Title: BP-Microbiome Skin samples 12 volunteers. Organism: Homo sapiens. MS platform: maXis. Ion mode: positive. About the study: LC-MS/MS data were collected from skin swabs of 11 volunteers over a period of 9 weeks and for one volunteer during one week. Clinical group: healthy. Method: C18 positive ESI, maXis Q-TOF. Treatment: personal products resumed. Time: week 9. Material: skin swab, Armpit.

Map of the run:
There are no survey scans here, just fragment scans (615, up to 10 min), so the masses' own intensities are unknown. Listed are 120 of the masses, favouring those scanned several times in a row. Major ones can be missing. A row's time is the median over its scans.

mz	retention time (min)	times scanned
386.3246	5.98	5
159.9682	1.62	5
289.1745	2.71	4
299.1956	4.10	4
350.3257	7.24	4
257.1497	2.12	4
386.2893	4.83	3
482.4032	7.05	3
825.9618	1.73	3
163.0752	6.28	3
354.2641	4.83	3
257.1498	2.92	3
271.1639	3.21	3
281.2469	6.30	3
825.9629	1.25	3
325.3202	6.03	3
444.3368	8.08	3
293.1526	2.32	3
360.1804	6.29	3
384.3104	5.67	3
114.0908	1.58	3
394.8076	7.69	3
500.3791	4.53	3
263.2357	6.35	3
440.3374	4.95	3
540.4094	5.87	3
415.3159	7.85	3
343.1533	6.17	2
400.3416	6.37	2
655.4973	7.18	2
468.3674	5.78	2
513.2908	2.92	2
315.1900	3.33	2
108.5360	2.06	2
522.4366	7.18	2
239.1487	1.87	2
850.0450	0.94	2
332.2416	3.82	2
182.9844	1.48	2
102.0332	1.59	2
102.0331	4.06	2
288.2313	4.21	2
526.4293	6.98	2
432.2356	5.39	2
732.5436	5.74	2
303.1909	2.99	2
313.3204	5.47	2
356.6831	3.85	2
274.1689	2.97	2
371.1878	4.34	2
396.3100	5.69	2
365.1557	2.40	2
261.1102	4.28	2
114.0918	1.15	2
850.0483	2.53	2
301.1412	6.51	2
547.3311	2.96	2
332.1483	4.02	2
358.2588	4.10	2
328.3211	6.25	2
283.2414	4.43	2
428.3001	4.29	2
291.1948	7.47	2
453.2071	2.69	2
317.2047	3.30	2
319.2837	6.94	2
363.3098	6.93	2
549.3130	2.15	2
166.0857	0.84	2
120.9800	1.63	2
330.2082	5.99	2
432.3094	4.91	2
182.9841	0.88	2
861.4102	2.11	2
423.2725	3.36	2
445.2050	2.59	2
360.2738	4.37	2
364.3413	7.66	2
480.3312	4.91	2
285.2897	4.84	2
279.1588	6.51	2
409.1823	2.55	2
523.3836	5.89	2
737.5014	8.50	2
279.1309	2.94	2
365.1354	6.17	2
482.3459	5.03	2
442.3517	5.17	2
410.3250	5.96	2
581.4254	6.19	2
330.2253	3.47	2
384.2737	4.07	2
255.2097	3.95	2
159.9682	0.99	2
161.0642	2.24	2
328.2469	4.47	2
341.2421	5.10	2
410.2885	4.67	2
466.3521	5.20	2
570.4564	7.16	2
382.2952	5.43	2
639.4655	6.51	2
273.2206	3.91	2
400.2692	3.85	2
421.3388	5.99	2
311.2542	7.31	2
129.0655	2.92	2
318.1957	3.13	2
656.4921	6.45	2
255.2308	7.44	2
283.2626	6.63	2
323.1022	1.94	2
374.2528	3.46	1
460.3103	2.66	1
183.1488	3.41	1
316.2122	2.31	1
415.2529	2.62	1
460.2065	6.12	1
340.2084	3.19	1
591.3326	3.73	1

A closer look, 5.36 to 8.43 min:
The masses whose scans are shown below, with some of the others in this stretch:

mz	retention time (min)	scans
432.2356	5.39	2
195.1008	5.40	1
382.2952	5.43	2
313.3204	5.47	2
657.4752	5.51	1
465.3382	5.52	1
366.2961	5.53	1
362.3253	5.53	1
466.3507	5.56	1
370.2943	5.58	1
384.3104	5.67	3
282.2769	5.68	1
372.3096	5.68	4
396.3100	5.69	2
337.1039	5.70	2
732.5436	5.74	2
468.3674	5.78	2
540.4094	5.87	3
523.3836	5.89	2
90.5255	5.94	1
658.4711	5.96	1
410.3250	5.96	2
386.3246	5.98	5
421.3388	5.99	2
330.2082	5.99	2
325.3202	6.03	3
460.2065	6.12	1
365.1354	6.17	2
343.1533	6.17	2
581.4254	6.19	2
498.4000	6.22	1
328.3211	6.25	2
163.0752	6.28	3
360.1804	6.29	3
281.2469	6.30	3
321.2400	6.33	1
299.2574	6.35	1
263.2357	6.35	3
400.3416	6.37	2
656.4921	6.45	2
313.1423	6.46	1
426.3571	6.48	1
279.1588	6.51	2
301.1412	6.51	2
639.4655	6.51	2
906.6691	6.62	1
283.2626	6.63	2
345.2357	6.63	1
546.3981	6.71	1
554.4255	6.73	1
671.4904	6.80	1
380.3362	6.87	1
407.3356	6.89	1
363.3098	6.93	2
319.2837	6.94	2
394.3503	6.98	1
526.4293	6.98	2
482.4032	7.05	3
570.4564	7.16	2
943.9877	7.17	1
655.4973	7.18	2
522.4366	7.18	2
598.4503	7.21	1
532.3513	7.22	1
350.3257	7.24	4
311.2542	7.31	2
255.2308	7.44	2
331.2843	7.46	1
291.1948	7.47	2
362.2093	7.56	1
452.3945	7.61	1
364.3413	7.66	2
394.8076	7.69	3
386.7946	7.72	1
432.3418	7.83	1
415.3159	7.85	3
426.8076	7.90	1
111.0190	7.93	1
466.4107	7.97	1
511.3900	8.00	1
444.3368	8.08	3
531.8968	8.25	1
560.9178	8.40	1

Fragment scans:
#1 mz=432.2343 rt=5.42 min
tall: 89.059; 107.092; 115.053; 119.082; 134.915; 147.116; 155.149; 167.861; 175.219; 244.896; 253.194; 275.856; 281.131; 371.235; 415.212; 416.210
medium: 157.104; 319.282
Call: The ion is C24H34NO6+. A better scan would help confirm this. Much of the strong signal is not assigned to this ion.

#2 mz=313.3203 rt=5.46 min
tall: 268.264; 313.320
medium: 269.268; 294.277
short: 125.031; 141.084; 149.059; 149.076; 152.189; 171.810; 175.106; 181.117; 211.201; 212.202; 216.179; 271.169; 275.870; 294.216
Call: C19H41N2O+; most likely C19H40N2O as [M+H]+. No structure assigned. A better scan would help confirm this. (p = 0.76).
Assigned peaks: m/z 212.202 C13H26NO+; m/z 268.264 C17H34NO+; m/z 313.320 C19H41N2O+ (precursor)

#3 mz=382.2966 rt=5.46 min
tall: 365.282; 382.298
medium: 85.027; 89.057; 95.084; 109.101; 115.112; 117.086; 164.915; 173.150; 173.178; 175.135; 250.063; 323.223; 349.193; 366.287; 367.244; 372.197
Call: Best ion formula, uncertain: C22H40NO4+. A better scan would help confirm this. Much of the strong signal is not assigned to this ion.

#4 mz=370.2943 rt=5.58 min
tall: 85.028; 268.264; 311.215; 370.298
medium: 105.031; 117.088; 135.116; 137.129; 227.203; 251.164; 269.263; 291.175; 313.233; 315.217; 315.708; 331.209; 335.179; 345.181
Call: Best ion formula, uncertain: C21H40NO4+. Much of the strong signal is not assigned to this ion.

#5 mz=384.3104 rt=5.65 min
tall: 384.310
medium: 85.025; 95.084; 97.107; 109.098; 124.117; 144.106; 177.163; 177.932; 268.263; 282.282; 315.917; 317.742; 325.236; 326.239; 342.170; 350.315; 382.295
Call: Best ion formula, uncertain: C22H42NO4+. Much of the strong signal is not assigned to this ion.

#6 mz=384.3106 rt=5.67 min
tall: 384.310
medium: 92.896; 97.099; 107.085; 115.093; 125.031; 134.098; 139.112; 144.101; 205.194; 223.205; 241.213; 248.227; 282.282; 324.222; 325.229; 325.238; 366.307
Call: Best ion formula, uncertain: C22H42NO4+.

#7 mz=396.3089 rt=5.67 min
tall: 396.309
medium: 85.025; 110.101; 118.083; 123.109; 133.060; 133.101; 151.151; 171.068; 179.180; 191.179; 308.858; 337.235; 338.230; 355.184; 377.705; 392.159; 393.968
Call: Best ion formula, uncertain: C23H42NO4+. A better scan would help confirm this.

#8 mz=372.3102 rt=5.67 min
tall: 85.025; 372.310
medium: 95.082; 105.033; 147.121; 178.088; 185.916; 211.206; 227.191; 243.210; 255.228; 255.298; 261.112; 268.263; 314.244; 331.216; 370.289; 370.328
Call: Best ion formula, uncertain: C21H42NO4+. A better scan would help confirm this.

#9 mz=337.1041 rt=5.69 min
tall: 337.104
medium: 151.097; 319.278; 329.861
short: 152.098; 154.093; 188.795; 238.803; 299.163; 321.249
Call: Best ion formula, uncertain: C18H18NaO5+. This ion alone may not settle the call.

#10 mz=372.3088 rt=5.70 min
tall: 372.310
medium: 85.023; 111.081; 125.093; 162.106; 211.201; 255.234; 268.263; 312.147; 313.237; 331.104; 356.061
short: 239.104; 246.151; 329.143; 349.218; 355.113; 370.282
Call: Best ion formula, uncertain: C21H42NO4+. A better scan would help confirm this.

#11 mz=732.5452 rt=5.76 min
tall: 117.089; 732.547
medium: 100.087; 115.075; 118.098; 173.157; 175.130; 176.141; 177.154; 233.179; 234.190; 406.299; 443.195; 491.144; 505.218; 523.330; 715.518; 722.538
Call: Best ion formula, uncertain: C36H78NO13+. This ion alone may not settle the call. Much of the strong signal is not assigned to this ion.

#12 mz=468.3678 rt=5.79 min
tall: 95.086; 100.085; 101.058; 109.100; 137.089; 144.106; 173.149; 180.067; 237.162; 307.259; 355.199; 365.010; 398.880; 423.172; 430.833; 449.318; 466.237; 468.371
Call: Best ion formula, uncertain: C27H50NO5+. Much of the strong signal is not assigned to this ion.

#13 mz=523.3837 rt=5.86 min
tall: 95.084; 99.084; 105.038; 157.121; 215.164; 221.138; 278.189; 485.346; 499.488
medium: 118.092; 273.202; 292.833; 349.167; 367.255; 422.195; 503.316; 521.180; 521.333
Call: The ion is C27H55O9+. A better scan would help confirm this. Much of the strong signal is not assigned to this ion.

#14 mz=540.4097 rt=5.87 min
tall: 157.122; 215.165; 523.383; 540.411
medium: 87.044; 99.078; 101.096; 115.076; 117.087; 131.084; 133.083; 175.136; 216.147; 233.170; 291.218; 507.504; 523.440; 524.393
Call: C27H58NO9+; most likely C27H54O9 as [M+NH4]+. No structure assigned. (p = 0.90).
Ranked candidates for C27H54O9 [M+NH4]+: C=CCOCC(C)OCC(C)OCC(C)OCC(C)OCC(C)OCC(C)OCC(C)OCC(C)O (in silico): 14%; CCC(C)(C)C(=O)OCCCOCCCOCCCOCCCOCCCOCCCOCCCO: 8%; C=CCOC(C)COC(C)COC(C)COC(C)COC(C)COC(C)COC(C)COC(C)CO (in silico): 6%; none of these: 72%
Assigned peaks: m/z 87.044 C4H7O2+; m/z 101.096 C6H13O+; m/z 115.076 C6H11O2+; m/z 131.084 C10H11+; m/z 157.122 C9H17O2+; m/z 215.165 C12H23O3+; m/z 523.383 C27H55O9+; m/z 540.411 C27H58NO9+ (precursor)

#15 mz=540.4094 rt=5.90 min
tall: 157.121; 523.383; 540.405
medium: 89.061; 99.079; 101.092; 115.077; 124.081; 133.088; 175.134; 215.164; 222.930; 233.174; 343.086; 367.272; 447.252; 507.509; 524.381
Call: The ion is C27H58NO9+. A better scan would help confirm this.

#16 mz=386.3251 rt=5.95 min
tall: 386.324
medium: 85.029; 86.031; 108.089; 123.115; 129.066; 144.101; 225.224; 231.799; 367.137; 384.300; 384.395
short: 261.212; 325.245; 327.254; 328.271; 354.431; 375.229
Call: CAR 15:0, C22H43NO4, [M+H]+; acylcarnitine by its class-specific fragments. The spectrum gives chain length, not branching or attachment site.
Assigned peaks: m/z 85.029 C4H5O2+; m/z 123.115 C9H15+; m/z 144.101 C7H14NO2+; m/z 327.254 C19H35O4+; m/z 386.324 C22H44NO4+ (precursor)

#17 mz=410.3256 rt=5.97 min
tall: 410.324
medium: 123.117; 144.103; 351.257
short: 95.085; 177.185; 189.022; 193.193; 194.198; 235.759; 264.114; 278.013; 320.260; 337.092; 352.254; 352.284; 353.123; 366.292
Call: Best ion formula, uncertain: C24H44NO4+. A better scan would help confirm this.

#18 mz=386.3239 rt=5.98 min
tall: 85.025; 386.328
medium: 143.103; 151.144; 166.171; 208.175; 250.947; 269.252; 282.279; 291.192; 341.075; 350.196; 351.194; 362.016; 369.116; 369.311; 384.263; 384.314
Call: Best ion formula, uncertain: C22H44NO4+. A better scan would help confirm this. Much of the strong signal is not assigned to this ion.

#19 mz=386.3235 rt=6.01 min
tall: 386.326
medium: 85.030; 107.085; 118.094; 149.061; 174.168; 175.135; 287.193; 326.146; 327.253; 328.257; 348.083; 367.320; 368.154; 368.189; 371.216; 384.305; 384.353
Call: Best ion formula, uncertain: C22H44NO4+. A better scan would help confirm this. Much of the strong signal is not assigned to this ion.

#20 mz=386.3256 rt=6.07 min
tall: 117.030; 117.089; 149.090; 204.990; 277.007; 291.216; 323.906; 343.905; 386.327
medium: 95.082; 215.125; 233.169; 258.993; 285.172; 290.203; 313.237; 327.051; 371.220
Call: Best ion formula, uncertain: C22H44NO4+. A better scan would help confirm this. Much of the strong signal is not assigned to this ion.

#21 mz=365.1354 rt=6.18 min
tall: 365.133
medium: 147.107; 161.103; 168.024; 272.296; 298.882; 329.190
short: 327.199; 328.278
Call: Best ion formula, uncertain: C20H22NaO5+. This ion alone may not settle the call.

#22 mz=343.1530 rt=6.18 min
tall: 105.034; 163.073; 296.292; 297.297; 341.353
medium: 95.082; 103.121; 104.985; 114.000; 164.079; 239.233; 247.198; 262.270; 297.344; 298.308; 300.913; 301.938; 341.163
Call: The ion is C20H23O5+. A better scan would help confirm this. Much of the strong signal is not assigned to this ion.

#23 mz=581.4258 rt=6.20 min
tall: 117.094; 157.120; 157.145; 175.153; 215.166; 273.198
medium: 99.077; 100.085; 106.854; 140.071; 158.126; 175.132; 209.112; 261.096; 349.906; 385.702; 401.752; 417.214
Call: The ion is C30H61O10+. A better scan would help confirm this. Much of the strong signal is not assigned to this ion.

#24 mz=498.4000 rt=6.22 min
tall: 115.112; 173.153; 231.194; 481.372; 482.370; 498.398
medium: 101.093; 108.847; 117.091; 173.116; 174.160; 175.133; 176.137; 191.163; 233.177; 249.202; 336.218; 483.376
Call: The ion is C25H56NO8+. (p = 0.99).
Assigned peaks: m/z 115.112 C7H15O+; m/z 117.091 C6H13O2+; m/z 173.116 C9H17O3+; m/z 173.153 C10H21O2+; m/z 175.133 C9H19O3+; m/z 191.163 C10H23O3+; m/z 231.194 C13H27O3+; m/z 481.372 C25H53O8+; m/z 482.370 C24H52NO8+; m/z 498.398 C25H56NO8+ (precursor)

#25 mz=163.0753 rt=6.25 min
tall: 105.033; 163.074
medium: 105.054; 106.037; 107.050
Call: C10H11O2+; most likely C10H10O2 as [M+H]+. No structure assigned. (p = 0.85).
Assigned peaks: m/z 105.033 C7H5O+; m/z 107.050 C7H7O+; m/z 163.074 C10H11O2+ (precursor)

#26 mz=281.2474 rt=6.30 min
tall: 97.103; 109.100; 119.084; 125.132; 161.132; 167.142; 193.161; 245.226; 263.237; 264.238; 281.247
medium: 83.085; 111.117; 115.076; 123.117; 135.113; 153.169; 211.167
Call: The ion is C18H33O2+. (p = 1.00).
Assigned peaks: m/z 83.085 C6H11+; m/z 109.100 C8H13+; m/z 111.117 C8H15+; m/z 115.076 C6H11O2+; m/z 119.084 C9H11+; m/z 123.117 C9H15+; m/z 125.132 C9H17+; m/z 167.142 C11H19O+; m/z 245.226 C18H29+; m/z 263.237 C18H31O+; m/z 281.247 C18H33O2+ (precursor)

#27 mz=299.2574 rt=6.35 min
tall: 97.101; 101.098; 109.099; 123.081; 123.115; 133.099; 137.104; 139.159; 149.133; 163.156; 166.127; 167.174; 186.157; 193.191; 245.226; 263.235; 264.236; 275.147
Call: The ion is C18H35O3+. Much of the strong signal is not assigned to this ion.

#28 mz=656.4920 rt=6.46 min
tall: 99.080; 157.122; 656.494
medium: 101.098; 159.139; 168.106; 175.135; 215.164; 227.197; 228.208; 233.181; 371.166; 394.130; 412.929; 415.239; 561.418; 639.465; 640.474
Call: Best ion formula, uncertain: C33H70NO11+. This ion alone may not settle the call.

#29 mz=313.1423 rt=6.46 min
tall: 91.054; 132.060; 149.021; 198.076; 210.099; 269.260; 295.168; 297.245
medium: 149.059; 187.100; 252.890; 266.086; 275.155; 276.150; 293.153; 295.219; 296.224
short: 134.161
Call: [M+H]+ of C19H20O4; a weak lead is Benzyl butyl phthalate, CCCCOC(=O)c1ccccc1C(=O)OCc1ccccc1 or something close to it. Much of the strong signal is not assigned to this ion.

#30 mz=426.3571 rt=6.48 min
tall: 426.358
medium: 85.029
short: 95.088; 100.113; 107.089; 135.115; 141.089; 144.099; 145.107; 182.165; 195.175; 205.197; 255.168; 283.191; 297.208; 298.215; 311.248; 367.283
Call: The ion is C25H48NO4+. (p = 0.92).
Assigned peaks: m/z 85.029 C4H5O2+; m/z 100.113 C6H14N+; m/z 195.175 C13H23O+; m/z 283.191 C16H27O4+; m/z 297.208 C17H29O4+; m/z 367.283 C22H39O4+; m/z 426.358 C25H48NO4+ (precursor)

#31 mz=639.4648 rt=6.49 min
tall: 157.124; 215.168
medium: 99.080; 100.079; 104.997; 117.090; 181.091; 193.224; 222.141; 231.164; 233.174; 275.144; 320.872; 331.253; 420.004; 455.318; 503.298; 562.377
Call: Best ion formula, uncertain: C33H67O11+. A better scan would help confirm this. Much of the strong signal is not assigned to this ion.

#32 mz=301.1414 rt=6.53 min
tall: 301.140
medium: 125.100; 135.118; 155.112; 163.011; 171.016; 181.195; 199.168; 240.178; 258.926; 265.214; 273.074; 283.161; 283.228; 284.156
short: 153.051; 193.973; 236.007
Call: Best ion formula, uncertain: C16H22NaO4+. A better scan would help confirm this. Much of the strong signal is not assigned to this ion.

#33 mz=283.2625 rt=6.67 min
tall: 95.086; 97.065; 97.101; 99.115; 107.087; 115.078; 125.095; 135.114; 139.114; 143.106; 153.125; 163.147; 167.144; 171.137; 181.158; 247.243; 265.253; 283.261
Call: The ion is C18H35O2+. Much of the strong signal is not assigned to this ion.

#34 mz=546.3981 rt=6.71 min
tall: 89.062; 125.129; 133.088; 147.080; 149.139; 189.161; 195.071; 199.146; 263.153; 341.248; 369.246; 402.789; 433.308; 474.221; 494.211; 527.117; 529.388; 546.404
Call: Best ion formula, uncertain: C29H56NO8+. A better scan would help confirm this. Much of the strong signal is not assigned to this ion.

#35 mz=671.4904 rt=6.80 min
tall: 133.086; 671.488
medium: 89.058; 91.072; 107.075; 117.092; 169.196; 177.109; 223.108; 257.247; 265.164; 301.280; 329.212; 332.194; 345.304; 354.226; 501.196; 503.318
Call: Best ion formula, uncertain: C34H71O12+. A better scan would help confirm this.

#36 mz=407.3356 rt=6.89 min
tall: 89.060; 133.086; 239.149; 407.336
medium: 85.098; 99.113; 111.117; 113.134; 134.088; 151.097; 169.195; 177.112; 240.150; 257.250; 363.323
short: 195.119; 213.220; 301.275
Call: [M+H]+ of C22H46O6. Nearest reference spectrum Laureth-5, CCCCCCCCCCCCOCCOCCOCCOCCOCCO; the fit is partial, so an isomer is as likely. Chain isomers are possible.
Assigned peaks: m/z 111.117 C8H15+; m/z 151.097 C6H15O4+; m/z 169.195 C12H25+; m/z 239.149 C10H23O6+; m/z 407.336 C22H47O6+ (precursor)

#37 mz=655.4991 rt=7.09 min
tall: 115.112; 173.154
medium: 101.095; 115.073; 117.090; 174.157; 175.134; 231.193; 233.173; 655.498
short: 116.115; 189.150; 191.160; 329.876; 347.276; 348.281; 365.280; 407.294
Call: C34H71O11+; most likely C34H70O11 as [M+H]+. No structure assigned. (p = 0.93).
Ranked candidates for C34H70O11 [M+H]+: CCCCOC(C)COC(C)COC(C)COC(C)COC(C)COC(C)COC(C)COC(C)COC(C)COC(C)CO: 23%; CCCCOCC(C)OCC(C)OCC(C)OCC(C)OCC(C)OCC(C)OCC(C)OCC(C)OCC(C)OCC(C)O (in silico): 8%; none of these: 69%
Assigned peaks: m/z 101.095 C6H13O+; m/z 115.112 C7H15O+; m/z 117.090 C6H13O2+; m/z 173.154 C10H21O2+; m/z 175.134 C9H19O3+; m/z 231.193 C13H27O3+; m/z 233.173 C12H25O4+; m/z 655.498 C34H71O11+ (precursor)

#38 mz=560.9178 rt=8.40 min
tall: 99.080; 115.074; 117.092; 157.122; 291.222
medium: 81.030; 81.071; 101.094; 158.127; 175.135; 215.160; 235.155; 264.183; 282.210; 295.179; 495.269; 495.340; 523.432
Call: Fragments with one fitting formula: 117.092 C6H13O2+, 81.071 C6H9+.

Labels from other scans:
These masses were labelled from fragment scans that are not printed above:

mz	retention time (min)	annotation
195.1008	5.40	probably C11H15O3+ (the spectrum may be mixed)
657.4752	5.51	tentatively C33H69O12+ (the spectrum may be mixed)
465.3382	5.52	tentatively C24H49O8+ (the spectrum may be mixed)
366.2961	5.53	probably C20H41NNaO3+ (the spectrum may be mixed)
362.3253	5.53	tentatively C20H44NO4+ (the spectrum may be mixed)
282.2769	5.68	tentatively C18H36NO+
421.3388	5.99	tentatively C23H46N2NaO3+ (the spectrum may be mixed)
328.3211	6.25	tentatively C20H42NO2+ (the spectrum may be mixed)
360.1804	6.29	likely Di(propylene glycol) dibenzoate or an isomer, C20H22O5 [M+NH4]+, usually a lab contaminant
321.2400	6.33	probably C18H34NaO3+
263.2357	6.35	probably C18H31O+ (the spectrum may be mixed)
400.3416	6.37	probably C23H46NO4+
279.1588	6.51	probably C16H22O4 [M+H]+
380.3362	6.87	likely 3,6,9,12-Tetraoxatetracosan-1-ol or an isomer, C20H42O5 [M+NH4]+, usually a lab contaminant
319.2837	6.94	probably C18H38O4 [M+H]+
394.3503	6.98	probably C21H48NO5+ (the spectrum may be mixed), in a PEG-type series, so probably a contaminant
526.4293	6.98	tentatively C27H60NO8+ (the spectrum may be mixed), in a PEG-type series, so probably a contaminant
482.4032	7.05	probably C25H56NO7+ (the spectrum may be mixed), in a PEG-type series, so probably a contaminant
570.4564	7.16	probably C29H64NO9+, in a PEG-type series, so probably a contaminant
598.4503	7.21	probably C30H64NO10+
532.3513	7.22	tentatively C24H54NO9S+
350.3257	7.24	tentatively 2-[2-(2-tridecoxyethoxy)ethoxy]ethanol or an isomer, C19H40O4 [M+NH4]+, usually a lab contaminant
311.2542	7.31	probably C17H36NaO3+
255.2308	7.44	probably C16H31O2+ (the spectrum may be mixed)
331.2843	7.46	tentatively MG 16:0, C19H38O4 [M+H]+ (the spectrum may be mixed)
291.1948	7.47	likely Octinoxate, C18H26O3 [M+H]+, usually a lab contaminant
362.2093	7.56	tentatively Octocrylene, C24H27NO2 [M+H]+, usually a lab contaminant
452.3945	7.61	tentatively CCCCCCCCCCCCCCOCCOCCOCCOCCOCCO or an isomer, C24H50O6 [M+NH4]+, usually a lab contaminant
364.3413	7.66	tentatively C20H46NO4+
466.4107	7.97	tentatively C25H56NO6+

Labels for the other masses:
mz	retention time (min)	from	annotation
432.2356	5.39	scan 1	probably C24H34NO6+ (the spectrum may be mixed)
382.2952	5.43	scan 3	tentatively C22H40NO4+ (the spectrum may be mixed)
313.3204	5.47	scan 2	probably C19H40N2O [M+H]+
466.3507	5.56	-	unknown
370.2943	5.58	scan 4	tentatively C21H40NO4+ (the spectrum may be mixed)
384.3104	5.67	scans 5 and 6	tentatively C22H42NO4+ (the spectrum may be mixed)
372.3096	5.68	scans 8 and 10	tentatively C21H42NO4+
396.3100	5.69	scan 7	tentatively C23H42NO4+
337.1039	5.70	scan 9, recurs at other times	tentatively C18H18NaO5+ (perhaps background, or a peak's tail)
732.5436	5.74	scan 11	tentatively C36H78NO13+ (the spectrum may be mixed)
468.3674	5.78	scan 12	tentatively C27H50NO5+ (the spectrum may be mixed)
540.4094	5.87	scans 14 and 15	probably C27H54O9 [M+NH4]+
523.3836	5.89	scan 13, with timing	probably [M+H]+ of the molecule that gives 540.4094 (C27H54O9)
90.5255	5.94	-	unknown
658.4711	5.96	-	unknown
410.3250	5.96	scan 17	tentatively C24H44NO4+
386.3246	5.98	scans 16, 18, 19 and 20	CAR 15:0, C22H43NO4 [M+H]+
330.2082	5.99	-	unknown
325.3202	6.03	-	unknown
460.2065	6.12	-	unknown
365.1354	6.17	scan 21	tentatively C20H22NaO5+
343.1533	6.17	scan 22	probably C20H23O5+ (the spectrum may be mixed)
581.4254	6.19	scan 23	probably C30H61O10+ (the spectrum may be mixed)
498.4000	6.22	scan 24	C25H56NO8+
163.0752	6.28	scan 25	probably C10H10O2 [M+H]+
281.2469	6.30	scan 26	C18H33O2+
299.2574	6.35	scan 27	probably C18H35O3+ (the spectrum may be mixed)
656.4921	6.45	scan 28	tentatively C33H70NO11+
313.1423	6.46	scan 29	tentatively Benzyl butyl phthalate or an isomer, C19H20O4 [M+H]+ (the spectrum may be mixed), usually a lab contaminant
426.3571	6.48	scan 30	C25H48NO4+
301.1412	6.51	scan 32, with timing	probably [M+Na]+ of the molecule that gives 279.1588 (C16H22O4)
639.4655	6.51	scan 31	tentatively C33H67O11+ (the spectrum may be mixed)
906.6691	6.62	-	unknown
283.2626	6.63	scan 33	probably C18H35O2+ (the spectrum may be mixed)
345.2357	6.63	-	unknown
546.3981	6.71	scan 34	tentatively C29H56NO8+ (the spectrum may be mixed)
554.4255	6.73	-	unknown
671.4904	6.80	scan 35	tentatively C34H71O12+
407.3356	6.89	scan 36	tentatively Laureth-5 or an isomer, C22H46O6 [M+H]+, usually a lab contaminant
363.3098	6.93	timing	probably [M+H]+ of the molecule that gives 380.3362 (likely 3,6,9,12-Tetraoxatetracosan-1-ol or an isomer), usually a lab contaminant
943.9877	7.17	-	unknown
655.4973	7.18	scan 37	probably C34H70O11 [M+H]+
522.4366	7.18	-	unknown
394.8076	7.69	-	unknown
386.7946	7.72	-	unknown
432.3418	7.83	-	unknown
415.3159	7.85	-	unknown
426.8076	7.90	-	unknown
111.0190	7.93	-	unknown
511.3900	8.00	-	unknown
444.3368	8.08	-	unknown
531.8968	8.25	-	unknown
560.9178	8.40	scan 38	unknown

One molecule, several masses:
- At 5.87 min, 2 masses probably come from one molecule, C27H54O9: 540.4094 [M+NH4]+ and 523.3836 [M+H]+.
- At 6.51 min, 2 masses probably come from one molecule, C16H22O4: 279.1588 [M+H]+ and 301.1412 [M+Na]+.
- At 6.87 min, 2 masses probably come from one molecule, likely 3,6,9,12-Tetraoxatetracosan-1-ol or an isomer (C20H42O5), usually a lab contaminant: 380.3362 [M+NH4]+ and 363.3098 [M+H]+.